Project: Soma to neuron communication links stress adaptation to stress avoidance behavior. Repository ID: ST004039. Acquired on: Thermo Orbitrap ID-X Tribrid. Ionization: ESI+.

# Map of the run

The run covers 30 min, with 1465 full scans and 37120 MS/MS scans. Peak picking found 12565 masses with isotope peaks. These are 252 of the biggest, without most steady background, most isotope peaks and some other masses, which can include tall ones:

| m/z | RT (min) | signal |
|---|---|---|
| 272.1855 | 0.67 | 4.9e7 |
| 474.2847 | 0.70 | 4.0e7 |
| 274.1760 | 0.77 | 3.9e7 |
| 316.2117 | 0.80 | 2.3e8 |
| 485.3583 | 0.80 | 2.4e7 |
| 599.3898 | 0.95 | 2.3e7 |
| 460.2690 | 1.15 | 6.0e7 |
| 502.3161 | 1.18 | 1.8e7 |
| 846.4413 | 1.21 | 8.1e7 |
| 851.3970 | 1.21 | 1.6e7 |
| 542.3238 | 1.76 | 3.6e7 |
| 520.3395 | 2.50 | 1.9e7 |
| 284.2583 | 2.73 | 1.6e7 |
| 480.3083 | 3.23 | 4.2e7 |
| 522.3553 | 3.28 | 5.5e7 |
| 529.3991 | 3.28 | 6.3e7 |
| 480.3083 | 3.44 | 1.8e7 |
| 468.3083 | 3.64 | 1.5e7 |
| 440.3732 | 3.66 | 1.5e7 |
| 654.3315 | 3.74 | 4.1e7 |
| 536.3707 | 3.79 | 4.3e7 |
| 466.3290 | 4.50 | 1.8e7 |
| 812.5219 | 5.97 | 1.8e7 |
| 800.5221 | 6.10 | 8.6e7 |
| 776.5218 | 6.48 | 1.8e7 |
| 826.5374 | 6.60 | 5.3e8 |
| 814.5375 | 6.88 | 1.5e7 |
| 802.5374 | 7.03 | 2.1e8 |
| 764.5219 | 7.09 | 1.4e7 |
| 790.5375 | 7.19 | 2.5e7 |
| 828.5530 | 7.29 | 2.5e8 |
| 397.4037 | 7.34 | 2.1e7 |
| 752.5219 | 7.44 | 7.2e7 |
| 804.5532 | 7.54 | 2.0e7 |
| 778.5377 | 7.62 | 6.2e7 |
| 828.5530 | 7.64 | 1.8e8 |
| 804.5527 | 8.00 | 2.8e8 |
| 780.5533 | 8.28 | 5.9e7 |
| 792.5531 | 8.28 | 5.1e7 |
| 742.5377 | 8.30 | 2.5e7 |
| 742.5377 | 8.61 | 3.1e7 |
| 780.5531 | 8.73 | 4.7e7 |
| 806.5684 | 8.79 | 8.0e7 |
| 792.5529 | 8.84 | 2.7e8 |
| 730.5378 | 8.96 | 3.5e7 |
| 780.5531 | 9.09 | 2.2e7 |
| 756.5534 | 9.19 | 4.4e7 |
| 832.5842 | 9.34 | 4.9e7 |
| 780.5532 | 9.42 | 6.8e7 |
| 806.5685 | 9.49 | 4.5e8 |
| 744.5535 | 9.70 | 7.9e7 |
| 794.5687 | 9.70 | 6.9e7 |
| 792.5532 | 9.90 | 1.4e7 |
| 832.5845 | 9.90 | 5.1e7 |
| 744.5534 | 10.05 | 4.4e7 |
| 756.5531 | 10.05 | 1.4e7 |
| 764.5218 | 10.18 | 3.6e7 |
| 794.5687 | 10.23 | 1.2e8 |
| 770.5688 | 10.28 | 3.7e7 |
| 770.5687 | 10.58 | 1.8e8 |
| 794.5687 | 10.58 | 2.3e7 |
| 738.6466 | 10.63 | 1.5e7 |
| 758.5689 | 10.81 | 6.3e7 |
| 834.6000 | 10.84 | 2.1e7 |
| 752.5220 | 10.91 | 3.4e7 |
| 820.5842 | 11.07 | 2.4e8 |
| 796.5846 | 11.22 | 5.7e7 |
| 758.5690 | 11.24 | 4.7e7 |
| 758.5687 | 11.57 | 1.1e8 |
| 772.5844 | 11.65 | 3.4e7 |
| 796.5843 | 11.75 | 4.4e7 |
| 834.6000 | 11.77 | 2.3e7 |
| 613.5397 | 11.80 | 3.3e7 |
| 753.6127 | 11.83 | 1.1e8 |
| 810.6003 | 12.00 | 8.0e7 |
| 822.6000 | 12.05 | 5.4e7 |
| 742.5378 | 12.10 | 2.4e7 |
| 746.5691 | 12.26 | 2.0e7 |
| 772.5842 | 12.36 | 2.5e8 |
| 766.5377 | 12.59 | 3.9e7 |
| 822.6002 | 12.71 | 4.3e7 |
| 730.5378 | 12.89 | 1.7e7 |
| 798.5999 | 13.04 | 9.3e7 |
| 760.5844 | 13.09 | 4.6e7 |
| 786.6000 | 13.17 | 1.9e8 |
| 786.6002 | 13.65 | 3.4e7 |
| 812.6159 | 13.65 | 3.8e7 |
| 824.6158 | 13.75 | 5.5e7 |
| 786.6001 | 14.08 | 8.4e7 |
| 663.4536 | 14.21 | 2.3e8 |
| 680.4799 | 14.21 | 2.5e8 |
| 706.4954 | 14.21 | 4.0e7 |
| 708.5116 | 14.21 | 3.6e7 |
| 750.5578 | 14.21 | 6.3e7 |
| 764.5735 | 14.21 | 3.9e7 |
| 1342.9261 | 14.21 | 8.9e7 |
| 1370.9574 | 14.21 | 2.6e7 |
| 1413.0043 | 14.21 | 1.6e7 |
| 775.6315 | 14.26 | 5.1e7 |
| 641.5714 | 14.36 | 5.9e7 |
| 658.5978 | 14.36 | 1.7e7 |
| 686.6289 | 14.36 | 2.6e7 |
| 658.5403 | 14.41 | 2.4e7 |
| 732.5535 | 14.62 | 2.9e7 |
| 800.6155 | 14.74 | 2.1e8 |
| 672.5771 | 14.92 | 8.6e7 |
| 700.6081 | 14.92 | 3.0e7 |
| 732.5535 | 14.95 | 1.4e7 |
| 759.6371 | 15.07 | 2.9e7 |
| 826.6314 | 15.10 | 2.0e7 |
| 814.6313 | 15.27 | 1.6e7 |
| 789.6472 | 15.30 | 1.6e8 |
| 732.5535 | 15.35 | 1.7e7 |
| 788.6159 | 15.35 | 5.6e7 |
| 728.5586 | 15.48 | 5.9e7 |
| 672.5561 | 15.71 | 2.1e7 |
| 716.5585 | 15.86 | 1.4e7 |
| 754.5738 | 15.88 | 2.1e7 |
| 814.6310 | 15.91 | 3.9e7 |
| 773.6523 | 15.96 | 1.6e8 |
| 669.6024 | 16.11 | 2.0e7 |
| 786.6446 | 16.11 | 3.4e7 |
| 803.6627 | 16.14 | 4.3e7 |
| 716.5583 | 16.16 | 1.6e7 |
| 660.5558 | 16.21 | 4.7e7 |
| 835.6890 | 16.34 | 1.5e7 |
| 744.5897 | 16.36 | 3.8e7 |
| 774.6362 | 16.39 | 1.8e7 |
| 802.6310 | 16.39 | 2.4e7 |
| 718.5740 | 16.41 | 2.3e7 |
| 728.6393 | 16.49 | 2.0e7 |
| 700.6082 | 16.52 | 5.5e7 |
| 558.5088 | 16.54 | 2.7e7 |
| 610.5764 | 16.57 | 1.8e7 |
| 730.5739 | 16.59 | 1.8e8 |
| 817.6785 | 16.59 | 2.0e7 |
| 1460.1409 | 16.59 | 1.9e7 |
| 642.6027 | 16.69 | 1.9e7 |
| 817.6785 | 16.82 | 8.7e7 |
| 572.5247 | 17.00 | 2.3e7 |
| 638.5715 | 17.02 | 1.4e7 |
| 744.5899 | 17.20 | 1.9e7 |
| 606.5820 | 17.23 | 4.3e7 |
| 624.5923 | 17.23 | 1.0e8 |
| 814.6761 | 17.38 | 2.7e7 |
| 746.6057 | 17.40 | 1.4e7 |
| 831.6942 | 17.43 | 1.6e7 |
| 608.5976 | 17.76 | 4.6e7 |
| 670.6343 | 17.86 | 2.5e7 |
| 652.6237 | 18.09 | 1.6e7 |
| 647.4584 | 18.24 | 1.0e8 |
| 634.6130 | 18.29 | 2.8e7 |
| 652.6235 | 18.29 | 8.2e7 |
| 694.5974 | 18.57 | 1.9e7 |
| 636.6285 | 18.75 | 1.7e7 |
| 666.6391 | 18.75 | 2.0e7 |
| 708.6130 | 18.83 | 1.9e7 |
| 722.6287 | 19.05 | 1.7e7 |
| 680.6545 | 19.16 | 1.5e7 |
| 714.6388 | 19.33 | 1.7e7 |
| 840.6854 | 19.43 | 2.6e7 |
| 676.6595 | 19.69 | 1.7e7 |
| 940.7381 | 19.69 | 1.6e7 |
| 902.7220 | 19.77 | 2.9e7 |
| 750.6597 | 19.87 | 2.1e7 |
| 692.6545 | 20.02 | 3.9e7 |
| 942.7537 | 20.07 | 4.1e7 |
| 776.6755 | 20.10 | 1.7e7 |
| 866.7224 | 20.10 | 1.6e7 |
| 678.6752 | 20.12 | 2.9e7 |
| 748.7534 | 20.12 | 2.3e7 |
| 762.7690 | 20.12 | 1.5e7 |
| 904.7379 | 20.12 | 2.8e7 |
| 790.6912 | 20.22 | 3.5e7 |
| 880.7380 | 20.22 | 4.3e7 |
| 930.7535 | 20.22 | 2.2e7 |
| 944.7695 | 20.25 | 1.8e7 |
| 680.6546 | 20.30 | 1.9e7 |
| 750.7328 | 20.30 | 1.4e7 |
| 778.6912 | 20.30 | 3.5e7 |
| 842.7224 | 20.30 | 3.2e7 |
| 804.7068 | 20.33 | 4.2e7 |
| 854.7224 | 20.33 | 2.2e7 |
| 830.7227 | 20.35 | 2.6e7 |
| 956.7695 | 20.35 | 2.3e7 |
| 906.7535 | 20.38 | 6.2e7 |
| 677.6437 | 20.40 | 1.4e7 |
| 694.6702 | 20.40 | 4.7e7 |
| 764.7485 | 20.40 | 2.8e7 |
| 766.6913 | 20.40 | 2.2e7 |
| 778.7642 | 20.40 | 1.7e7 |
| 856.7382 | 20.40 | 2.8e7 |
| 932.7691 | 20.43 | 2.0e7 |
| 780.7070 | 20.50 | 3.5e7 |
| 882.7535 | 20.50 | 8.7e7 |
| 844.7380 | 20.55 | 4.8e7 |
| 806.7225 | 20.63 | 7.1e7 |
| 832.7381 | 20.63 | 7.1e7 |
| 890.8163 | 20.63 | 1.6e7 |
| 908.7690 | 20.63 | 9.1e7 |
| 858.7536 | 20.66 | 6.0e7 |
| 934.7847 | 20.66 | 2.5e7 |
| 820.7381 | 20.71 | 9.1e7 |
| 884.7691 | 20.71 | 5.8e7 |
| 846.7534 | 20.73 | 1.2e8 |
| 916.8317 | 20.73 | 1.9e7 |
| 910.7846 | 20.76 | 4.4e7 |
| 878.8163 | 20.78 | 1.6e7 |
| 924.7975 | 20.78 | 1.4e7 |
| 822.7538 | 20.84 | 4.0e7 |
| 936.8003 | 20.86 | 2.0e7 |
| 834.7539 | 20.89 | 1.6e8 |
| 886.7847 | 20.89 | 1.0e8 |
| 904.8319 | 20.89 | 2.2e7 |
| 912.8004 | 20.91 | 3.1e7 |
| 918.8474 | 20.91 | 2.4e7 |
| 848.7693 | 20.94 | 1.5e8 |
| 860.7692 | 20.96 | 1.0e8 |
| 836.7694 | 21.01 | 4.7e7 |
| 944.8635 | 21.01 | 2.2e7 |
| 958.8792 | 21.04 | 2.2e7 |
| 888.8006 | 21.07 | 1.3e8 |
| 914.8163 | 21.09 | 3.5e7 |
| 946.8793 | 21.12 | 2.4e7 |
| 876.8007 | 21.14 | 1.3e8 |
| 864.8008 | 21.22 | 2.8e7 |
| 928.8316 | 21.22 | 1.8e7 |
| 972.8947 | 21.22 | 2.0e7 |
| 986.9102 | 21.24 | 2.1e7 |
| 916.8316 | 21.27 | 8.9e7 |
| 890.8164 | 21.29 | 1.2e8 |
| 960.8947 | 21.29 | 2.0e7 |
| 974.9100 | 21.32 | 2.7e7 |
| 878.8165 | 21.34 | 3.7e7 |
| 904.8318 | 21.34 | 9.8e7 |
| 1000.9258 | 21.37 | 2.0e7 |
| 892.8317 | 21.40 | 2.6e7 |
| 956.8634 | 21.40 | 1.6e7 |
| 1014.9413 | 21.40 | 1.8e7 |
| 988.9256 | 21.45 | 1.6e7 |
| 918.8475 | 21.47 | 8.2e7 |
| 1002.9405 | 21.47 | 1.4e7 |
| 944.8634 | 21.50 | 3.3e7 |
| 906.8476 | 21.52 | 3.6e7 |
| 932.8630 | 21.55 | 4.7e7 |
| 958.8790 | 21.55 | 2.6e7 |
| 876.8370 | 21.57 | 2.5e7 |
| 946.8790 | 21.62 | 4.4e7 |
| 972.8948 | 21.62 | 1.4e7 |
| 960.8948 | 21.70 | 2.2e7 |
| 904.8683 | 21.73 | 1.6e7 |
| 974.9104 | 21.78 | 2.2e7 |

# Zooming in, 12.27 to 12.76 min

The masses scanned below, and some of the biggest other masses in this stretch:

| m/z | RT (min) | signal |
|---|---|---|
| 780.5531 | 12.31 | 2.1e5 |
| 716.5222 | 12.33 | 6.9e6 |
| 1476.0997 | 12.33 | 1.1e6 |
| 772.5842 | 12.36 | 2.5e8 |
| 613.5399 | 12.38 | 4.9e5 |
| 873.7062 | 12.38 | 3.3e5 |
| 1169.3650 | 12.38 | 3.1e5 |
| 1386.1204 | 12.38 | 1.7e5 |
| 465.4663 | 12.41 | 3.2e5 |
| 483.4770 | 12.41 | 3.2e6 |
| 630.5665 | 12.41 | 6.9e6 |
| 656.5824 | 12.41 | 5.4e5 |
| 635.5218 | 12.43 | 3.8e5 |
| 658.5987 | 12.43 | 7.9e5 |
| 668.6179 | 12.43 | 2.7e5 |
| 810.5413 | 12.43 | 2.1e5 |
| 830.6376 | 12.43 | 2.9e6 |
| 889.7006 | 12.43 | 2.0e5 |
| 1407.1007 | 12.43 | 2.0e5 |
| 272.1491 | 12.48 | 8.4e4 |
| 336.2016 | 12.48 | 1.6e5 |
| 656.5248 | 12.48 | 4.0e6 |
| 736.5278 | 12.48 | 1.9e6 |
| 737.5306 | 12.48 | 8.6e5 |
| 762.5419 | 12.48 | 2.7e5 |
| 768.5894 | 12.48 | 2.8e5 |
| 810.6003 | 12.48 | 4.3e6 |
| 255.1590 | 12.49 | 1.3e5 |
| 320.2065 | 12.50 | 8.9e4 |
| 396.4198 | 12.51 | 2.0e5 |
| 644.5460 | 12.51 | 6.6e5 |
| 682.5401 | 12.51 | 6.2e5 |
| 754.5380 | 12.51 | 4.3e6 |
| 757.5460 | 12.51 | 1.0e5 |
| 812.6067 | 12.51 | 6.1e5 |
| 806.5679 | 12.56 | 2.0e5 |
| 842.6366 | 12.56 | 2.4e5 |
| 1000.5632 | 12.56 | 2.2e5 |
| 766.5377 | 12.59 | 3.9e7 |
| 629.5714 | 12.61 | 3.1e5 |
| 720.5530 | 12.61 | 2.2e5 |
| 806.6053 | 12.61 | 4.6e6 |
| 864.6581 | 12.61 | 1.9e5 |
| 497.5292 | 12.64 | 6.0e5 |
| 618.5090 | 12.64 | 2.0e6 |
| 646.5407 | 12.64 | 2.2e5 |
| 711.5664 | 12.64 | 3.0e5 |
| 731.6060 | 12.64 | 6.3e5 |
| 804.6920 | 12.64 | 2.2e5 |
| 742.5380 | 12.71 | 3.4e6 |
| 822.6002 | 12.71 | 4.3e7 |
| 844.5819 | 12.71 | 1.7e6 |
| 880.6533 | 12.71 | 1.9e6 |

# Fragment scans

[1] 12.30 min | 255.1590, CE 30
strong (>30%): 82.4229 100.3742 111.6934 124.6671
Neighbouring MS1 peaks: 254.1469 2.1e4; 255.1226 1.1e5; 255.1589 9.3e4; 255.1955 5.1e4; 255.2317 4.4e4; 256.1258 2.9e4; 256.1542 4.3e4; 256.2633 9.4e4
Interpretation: Ion formula probably C14H23O4+. This ion alone may not settle the call. Much of the strong signal is not assigned to this ion. The spectrum may be mixed.

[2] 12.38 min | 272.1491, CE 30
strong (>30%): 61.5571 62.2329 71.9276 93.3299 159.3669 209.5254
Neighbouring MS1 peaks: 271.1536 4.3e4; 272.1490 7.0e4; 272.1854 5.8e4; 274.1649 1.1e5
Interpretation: Ion formula probably C13H22NO5+. This scan alone may not settle the call. Much of the strong signal is not assigned to this ion.

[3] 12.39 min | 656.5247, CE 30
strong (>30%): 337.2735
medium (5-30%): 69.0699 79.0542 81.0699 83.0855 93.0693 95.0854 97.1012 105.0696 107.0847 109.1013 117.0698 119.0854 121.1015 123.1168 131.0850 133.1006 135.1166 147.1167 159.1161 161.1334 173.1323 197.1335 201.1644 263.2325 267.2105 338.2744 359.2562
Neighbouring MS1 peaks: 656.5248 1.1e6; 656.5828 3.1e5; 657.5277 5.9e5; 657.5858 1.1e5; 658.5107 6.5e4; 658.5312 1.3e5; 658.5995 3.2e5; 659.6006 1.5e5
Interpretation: Likely formula C41H66O5 ([M+NH4]+, ion C41H70NO5+). Estimated probability 0.92. Class: Glycerolipids.
Peak assignments:
  69.0699: C5H9+
  79.0542: C6H7+
  81.0699: C6H9+
  83.0855: C6H11+
  93.0693: C7H9+
  95.0854: C7H11+
  97.1012: C7H13+
  105.0696: C8H9+
  107.0847: C8H11+
  109.1013: C8H13+
  117.0698: C9H9+
  119.0854: C9H11+
  121.1015: C9H13+
  123.1168: C9H15+
  131.0850: C10H11+
  133.1006: C10H13+
  135.1166: C10H15+
  147.1167: C11H15+
  159.1161: C12H15+
  173.1323: C13H17+
  267.2105: C20H27+
  337.2735: C21H37O3+
  359.2562: C23H35O3+

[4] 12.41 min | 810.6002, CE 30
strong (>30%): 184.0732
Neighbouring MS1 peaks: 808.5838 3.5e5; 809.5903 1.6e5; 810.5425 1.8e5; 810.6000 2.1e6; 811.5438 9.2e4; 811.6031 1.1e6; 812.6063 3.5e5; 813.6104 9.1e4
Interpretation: [M+H]+ of PC 38:4, C46H84NO8P (rule-based lipid annotation).
Peak assignments:
  184.0732: C5H15NO4P+

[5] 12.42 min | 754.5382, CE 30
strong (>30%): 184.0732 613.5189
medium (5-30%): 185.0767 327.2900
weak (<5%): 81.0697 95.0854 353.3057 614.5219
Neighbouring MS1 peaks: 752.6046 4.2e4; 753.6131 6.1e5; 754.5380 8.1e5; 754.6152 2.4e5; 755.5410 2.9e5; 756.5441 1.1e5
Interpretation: Composition C42H77NO8P+; not identified further. Estimated probability 1.00. Class: Glycerophospholipids.
Peak assignments:
  81.0697: C6H9+
  95.0854: C7H11+
  184.0732: C5H15NO4P+
  613.5189: C40H69O4+

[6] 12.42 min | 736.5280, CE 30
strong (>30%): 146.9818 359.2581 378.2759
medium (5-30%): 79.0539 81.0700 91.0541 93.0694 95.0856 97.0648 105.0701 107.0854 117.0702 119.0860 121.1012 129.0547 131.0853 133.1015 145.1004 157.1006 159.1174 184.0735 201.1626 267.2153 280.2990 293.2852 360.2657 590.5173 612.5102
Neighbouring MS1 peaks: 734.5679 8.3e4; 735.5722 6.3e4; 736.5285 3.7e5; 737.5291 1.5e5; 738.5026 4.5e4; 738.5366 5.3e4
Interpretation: Ion formula probably C42H75NO7P+. Estimated probability 0.73.
Peak assignments:
  79.0539: C6H7+
  81.0700: C6H9+
  91.0541: C7H7+
  93.0694: C7H9+
  95.0856: C7H11+
  97.0648: C6H9O+
  105.0701: C8H9+
  107.0854: C8H11+
  117.0702: C9H9+
  119.0860: C9H11+
  121.1012: C9H13+
  129.0547: C6H9O3+
  131.0853: C10H11+
  133.1015: C10H13+
  145.1004: C11H13+
  157.1006: C12H13+
  159.1174: C12H15+
  184.0735: C5H15NO4P+
  201.1626: C15H21+
  280.2990: C19H38N+
  359.2581: C23H35O3+
  360.2657: C19H39NO3P+
  378.2759: C19H41NO4P+
  612.5102: C36H71NO4P+

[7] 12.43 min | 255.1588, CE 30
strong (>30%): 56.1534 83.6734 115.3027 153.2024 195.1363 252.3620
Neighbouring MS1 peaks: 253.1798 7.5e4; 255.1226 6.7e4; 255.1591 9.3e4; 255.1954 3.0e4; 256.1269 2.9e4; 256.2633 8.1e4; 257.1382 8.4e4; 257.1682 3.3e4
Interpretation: Ion formula probably C14H23O4+. This scan alone may not settle the call. Much of the strong signal is not assigned to this ion. The spectrum may be mixed.

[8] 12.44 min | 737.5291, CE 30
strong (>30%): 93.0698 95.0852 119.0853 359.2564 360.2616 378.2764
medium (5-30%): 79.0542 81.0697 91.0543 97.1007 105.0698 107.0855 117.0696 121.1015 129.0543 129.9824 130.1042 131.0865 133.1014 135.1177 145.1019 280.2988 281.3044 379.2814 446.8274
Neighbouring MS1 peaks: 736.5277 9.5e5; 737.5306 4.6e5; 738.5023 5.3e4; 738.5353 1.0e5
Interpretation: Ion formula probably C42H75NO7P+. The selected precursor is its M+1 isotope peak. Estimated probability 0.72.

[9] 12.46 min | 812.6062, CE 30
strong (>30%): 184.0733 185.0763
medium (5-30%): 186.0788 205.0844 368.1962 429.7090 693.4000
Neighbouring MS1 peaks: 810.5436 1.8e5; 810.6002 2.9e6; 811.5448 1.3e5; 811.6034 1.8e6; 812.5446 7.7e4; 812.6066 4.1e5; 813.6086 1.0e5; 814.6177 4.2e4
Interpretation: Lipid PC 38:4 (C46H84NO8P, [M+H]+); chains and positions are not fixed. The selected precursor is its M+2 isotope peak. Estimated probability 0.91.

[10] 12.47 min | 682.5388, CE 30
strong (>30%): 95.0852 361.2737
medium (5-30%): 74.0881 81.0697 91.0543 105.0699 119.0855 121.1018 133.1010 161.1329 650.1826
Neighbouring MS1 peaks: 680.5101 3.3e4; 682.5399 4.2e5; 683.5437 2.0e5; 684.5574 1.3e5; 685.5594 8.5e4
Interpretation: Ion formula probably C43H72NO5+.
Peak assignments:
  81.0697: C6H9+
  91.0543: C7H7+
  95.0852: C7H11+
  105.0699: C8H9+
  119.0855: C9H11+
  121.1018: C9H13+
  133.1010: C10H13+
  161.1329: C12H17+
  361.2737: C23H37O3+

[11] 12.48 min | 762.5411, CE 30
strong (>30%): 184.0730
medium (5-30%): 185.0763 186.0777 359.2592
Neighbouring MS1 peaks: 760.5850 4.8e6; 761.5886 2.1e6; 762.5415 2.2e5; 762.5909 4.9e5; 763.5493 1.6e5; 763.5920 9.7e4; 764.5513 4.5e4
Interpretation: Ion formula probably C44H77NO7P+. Estimated probability 0.78. Class: Glycerophospholipids. The spectrum may be mixed.
Peak assignments:
  184.0730: C5H15NO4P+

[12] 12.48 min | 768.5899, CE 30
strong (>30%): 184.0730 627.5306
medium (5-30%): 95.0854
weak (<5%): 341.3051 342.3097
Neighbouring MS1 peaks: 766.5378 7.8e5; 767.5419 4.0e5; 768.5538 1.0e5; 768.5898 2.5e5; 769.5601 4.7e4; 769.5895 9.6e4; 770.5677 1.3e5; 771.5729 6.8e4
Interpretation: Ion formula probably C44H83NO7P+. Estimated probability 0.85. Class: Glycerophospholipids.
Peak assignments:
  95.0854: C7H11+
  184.0730: C5H15NO4P+
  341.3051: C21H41O3+

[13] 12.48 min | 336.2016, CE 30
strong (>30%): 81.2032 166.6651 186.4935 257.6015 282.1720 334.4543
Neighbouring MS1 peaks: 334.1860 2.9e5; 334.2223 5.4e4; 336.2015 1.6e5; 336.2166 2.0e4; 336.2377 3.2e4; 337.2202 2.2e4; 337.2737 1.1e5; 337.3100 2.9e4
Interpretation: Ion formula probably C15H30NO7+. This ion alone may not settle the call. Much of the strong signal is not assigned to this ion.

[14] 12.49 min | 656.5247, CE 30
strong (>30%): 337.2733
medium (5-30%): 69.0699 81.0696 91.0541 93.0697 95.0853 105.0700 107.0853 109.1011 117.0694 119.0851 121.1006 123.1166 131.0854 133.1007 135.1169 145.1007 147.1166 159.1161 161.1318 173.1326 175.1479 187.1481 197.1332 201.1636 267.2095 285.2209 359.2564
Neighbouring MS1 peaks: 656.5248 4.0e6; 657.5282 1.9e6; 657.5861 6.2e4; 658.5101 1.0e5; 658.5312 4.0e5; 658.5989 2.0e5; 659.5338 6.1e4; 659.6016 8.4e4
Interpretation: [M+NH4]+ of DG 18:2_20:5, C41H66O5 (rule-based lipid annotation).
Peak assignments:
  69.0699: C5H9+
  81.0696: C6H9+
  91.0541: C7H7+
  93.0697: C7H9+
  95.0853: C7H11+
  105.0700: C8H9+
  107.0853: C8H11+
  109.1011: C8H13+
  117.0694: C9H9+
  119.0851: C9H11+
  121.1006: C9H13+
  123.1166: C9H15+
  131.0854: C10H11+
  133.1007: C10H13+
  135.1169: C10H15+
  145.1007: C11H13+
  147.1166: C11H15+
  159.1161: C12H15+
  161.1318: C12H17+
  173.1326: C13H17+
  175.1479: C13H19+
  187.1481: C14H19+
  201.1636: C15H21+
  267.2095: C20H27+
  285.2209: C20H29O+
  337.2733: C21H37O3+
  359.2564: C23H35O3+

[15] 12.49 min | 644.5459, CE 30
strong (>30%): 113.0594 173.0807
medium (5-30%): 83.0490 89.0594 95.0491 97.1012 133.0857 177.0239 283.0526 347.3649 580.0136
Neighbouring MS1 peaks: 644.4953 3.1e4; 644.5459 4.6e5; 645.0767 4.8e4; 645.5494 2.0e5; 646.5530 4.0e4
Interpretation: Likely formula C37H70O7 ([M+NH4]+, ion C37H74NO7+). Estimated probability 0.79.
Peak assignments:
  83.0490: C5H7O+
  95.0491: C6H7O+
  97.1012: C7H13+
  113.0594: C6H9O2+
  173.0807: C8H13O4+

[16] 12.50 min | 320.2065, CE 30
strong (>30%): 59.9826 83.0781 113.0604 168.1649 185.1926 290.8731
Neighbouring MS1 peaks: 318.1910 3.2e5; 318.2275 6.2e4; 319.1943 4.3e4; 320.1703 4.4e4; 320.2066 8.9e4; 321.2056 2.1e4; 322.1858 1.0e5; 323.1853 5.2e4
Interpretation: Ion formula probably C15H30NO6+. This ion alone may not settle the call. Much of the strong signal is not assigned to this ion.

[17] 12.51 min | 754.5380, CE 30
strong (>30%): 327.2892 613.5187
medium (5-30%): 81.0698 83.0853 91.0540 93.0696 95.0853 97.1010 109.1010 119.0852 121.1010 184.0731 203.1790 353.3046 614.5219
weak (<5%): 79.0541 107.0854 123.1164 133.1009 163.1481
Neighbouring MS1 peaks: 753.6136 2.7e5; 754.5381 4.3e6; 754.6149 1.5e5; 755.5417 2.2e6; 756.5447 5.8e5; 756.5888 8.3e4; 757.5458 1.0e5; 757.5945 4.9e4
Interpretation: Composition C42H77NO8P+; not identified further. Estimated probability 1.00. Class: Glycerophospholipids.
Peak assignments:
  79.0541: C6H7+
  81.0698: C6H9+
  83.0853: C6H11+
  91.0540: C7H7+
  93.0696: C7H9+
  95.0853: C7H11+
  97.1010: C7H13+
  107.0854: C8H11+
  109.1010: C8H13+
  119.0852: C9H11+
  121.1010: C9H13+
  123.1164: C9H15+
  133.1009: C10H13+
  163.1481: C12H19+
  184.0731: C5H15NO4P+
  203.1790: C15H23+
  327.2892: C20H39O3+
  353.3046: C22H41O3+
  613.5187: C40H69O4+

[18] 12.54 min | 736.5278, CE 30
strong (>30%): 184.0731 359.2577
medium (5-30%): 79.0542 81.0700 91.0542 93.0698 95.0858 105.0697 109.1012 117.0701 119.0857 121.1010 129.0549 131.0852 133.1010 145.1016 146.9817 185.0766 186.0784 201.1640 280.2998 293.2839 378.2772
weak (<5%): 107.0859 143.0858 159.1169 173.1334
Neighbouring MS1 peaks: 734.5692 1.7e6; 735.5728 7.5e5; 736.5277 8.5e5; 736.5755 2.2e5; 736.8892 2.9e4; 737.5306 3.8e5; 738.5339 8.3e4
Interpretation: Composition C42H75NO7P+; not identified further. Estimated probability 0.98. Class: Glycerophospholipids.
Peak assignments:
  79.0542: C6H7+
  81.0700: C6H9+
  91.0542: C7H7+
  93.0698: C7H9+
  95.0858: C7H11+
  105.0697: C8H9+
  107.0859: C8H11+
  109.1012: C8H13+
  117.0701: C9H9+
  119.0857: C9H11+
  121.1010: C9H13+
  129.0549: C6H9O3+
  131.0852: C10H11+
  133.1010: C10H13+
  143.0858: C11H11+
  145.1016: C11H13+
  159.1169: C12H15+
  184.0731: C5H15NO4P+
  201.1640: C15H21+
  280.2998: C19H38N+
  293.2839: C20H37O+
  359.2577: C23H35O3+
  378.2772: C26H36NO+

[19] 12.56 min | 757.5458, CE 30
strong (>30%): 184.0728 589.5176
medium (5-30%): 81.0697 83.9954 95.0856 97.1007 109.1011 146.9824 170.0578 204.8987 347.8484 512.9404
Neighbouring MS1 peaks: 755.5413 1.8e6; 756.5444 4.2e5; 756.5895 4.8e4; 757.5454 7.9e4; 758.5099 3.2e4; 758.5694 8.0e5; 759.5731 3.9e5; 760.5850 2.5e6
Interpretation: Fragments with one fitting formula: 109.1011 C8H13+, 97.1007 C7H13+, 95.0856 C7H11+, 81.0697 C6H9+.

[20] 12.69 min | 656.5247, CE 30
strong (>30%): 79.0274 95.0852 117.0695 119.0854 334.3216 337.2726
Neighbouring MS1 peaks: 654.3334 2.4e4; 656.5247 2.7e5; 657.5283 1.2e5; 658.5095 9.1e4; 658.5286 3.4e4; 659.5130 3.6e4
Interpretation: Composition C41H70NO5+; not identified further. Estimated probability 0.94. Class: Glycerolipids.
Peak assignments:
  95.0852: C7H11+
  117.0695: C9H9+
  119.0854: C9H11+
  337.2726: C21H37O3+

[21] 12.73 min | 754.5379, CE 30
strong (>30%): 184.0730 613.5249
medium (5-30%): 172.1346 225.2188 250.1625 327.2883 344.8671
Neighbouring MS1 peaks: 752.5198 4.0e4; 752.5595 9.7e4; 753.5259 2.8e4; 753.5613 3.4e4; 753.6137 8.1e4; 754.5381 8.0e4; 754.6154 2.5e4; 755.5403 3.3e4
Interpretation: Composition C42H77NO8P+; not identified further. Estimated probability 1.00. Class: Glycerophospholipids.
Peak assignments:
  184.0730: C5H15NO4P+
  327.2883: C20H39O3+

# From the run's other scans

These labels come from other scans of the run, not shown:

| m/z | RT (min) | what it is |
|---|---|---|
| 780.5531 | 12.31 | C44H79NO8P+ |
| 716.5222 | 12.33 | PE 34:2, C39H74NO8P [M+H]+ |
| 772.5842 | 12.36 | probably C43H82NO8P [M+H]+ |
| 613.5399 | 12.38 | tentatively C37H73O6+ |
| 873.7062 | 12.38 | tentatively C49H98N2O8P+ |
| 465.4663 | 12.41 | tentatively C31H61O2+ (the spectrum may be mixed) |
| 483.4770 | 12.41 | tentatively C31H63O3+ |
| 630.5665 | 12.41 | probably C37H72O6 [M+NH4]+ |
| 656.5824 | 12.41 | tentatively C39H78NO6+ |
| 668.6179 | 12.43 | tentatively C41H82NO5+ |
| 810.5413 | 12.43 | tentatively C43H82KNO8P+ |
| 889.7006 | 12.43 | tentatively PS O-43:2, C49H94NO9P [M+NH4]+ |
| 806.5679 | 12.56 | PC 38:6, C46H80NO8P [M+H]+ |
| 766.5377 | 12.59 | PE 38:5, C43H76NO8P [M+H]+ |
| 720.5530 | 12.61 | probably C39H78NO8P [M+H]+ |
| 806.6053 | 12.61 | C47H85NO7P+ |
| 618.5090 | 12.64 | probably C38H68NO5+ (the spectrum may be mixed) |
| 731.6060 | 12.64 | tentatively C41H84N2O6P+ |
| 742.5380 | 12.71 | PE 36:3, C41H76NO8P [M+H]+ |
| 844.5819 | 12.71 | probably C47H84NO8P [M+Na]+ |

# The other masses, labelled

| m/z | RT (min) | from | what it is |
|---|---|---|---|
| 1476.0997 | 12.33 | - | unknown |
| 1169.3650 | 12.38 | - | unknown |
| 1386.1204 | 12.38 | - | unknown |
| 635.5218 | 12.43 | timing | probably [M+Na]+ of the molecule that gives 630.5665 (C37H72O6) |
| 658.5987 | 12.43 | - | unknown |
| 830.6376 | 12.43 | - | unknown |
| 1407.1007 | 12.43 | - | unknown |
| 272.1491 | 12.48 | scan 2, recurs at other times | tentatively C13H22NO5+ (the spectrum may be mixed) (perhaps background, or a peak's tail) |
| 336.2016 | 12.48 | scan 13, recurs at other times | tentatively C15H30NO7+ (the spectrum may be mixed) (perhaps background, or a peak's tail) |
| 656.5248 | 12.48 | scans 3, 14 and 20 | DG 18:2_20:5, C41H66O5 [M+NH4]+ |
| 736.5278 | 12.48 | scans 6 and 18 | tentatively C42H75NO7P+ |
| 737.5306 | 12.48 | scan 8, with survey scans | probably an isotope peak of 736.5278 |
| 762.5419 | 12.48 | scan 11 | tentatively C44H77NO7P+ (the spectrum may be mixed) |
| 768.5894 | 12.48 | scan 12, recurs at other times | tentatively C44H83NO7P+ (perhaps background, or a peak's tail) |
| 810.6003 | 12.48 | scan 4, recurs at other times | PC 38:4, C46H84NO8P [M+H]+ (perhaps background, or a peak's tail) |
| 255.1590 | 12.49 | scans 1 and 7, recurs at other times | tentatively C14H23O4+ (the spectrum may be mixed) (perhaps background, or a peak's tail) |
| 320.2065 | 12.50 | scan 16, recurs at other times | tentatively C15H30NO6+ (the spectrum may be mixed) (perhaps background, or a peak's tail) |
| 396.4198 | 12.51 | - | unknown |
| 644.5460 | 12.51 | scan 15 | probably C37H70O7 [M+NH4]+ |
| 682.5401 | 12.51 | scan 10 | tentatively C43H72NO5+ |
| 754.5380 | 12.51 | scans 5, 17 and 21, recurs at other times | C42H77NO8P+ (perhaps background, or a peak's tail) |
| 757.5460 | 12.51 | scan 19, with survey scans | probably an isotope peak of 754.5380 |
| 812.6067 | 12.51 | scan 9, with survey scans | probably an isotope peak of 810.6003 |
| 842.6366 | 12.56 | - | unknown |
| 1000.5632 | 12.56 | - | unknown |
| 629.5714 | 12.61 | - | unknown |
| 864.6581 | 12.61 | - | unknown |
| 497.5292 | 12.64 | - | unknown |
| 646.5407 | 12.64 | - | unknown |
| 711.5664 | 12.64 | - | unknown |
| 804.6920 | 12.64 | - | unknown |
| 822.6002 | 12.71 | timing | probably [M+H]+ of the molecule that gives 844.5819 (C47H84NO8P) |
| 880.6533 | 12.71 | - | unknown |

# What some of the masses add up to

- At 12.41 min, 2 masses probably come from one molecule, C37H72O6: 630.5665 [M+NH4]+ and 635.5218 [M+Na]+.
- At 12.71 min, 2 masses probably come from one molecule, C47H84NO8P: 844.5819 [M+Na]+ and 822.6002 [M+H]+.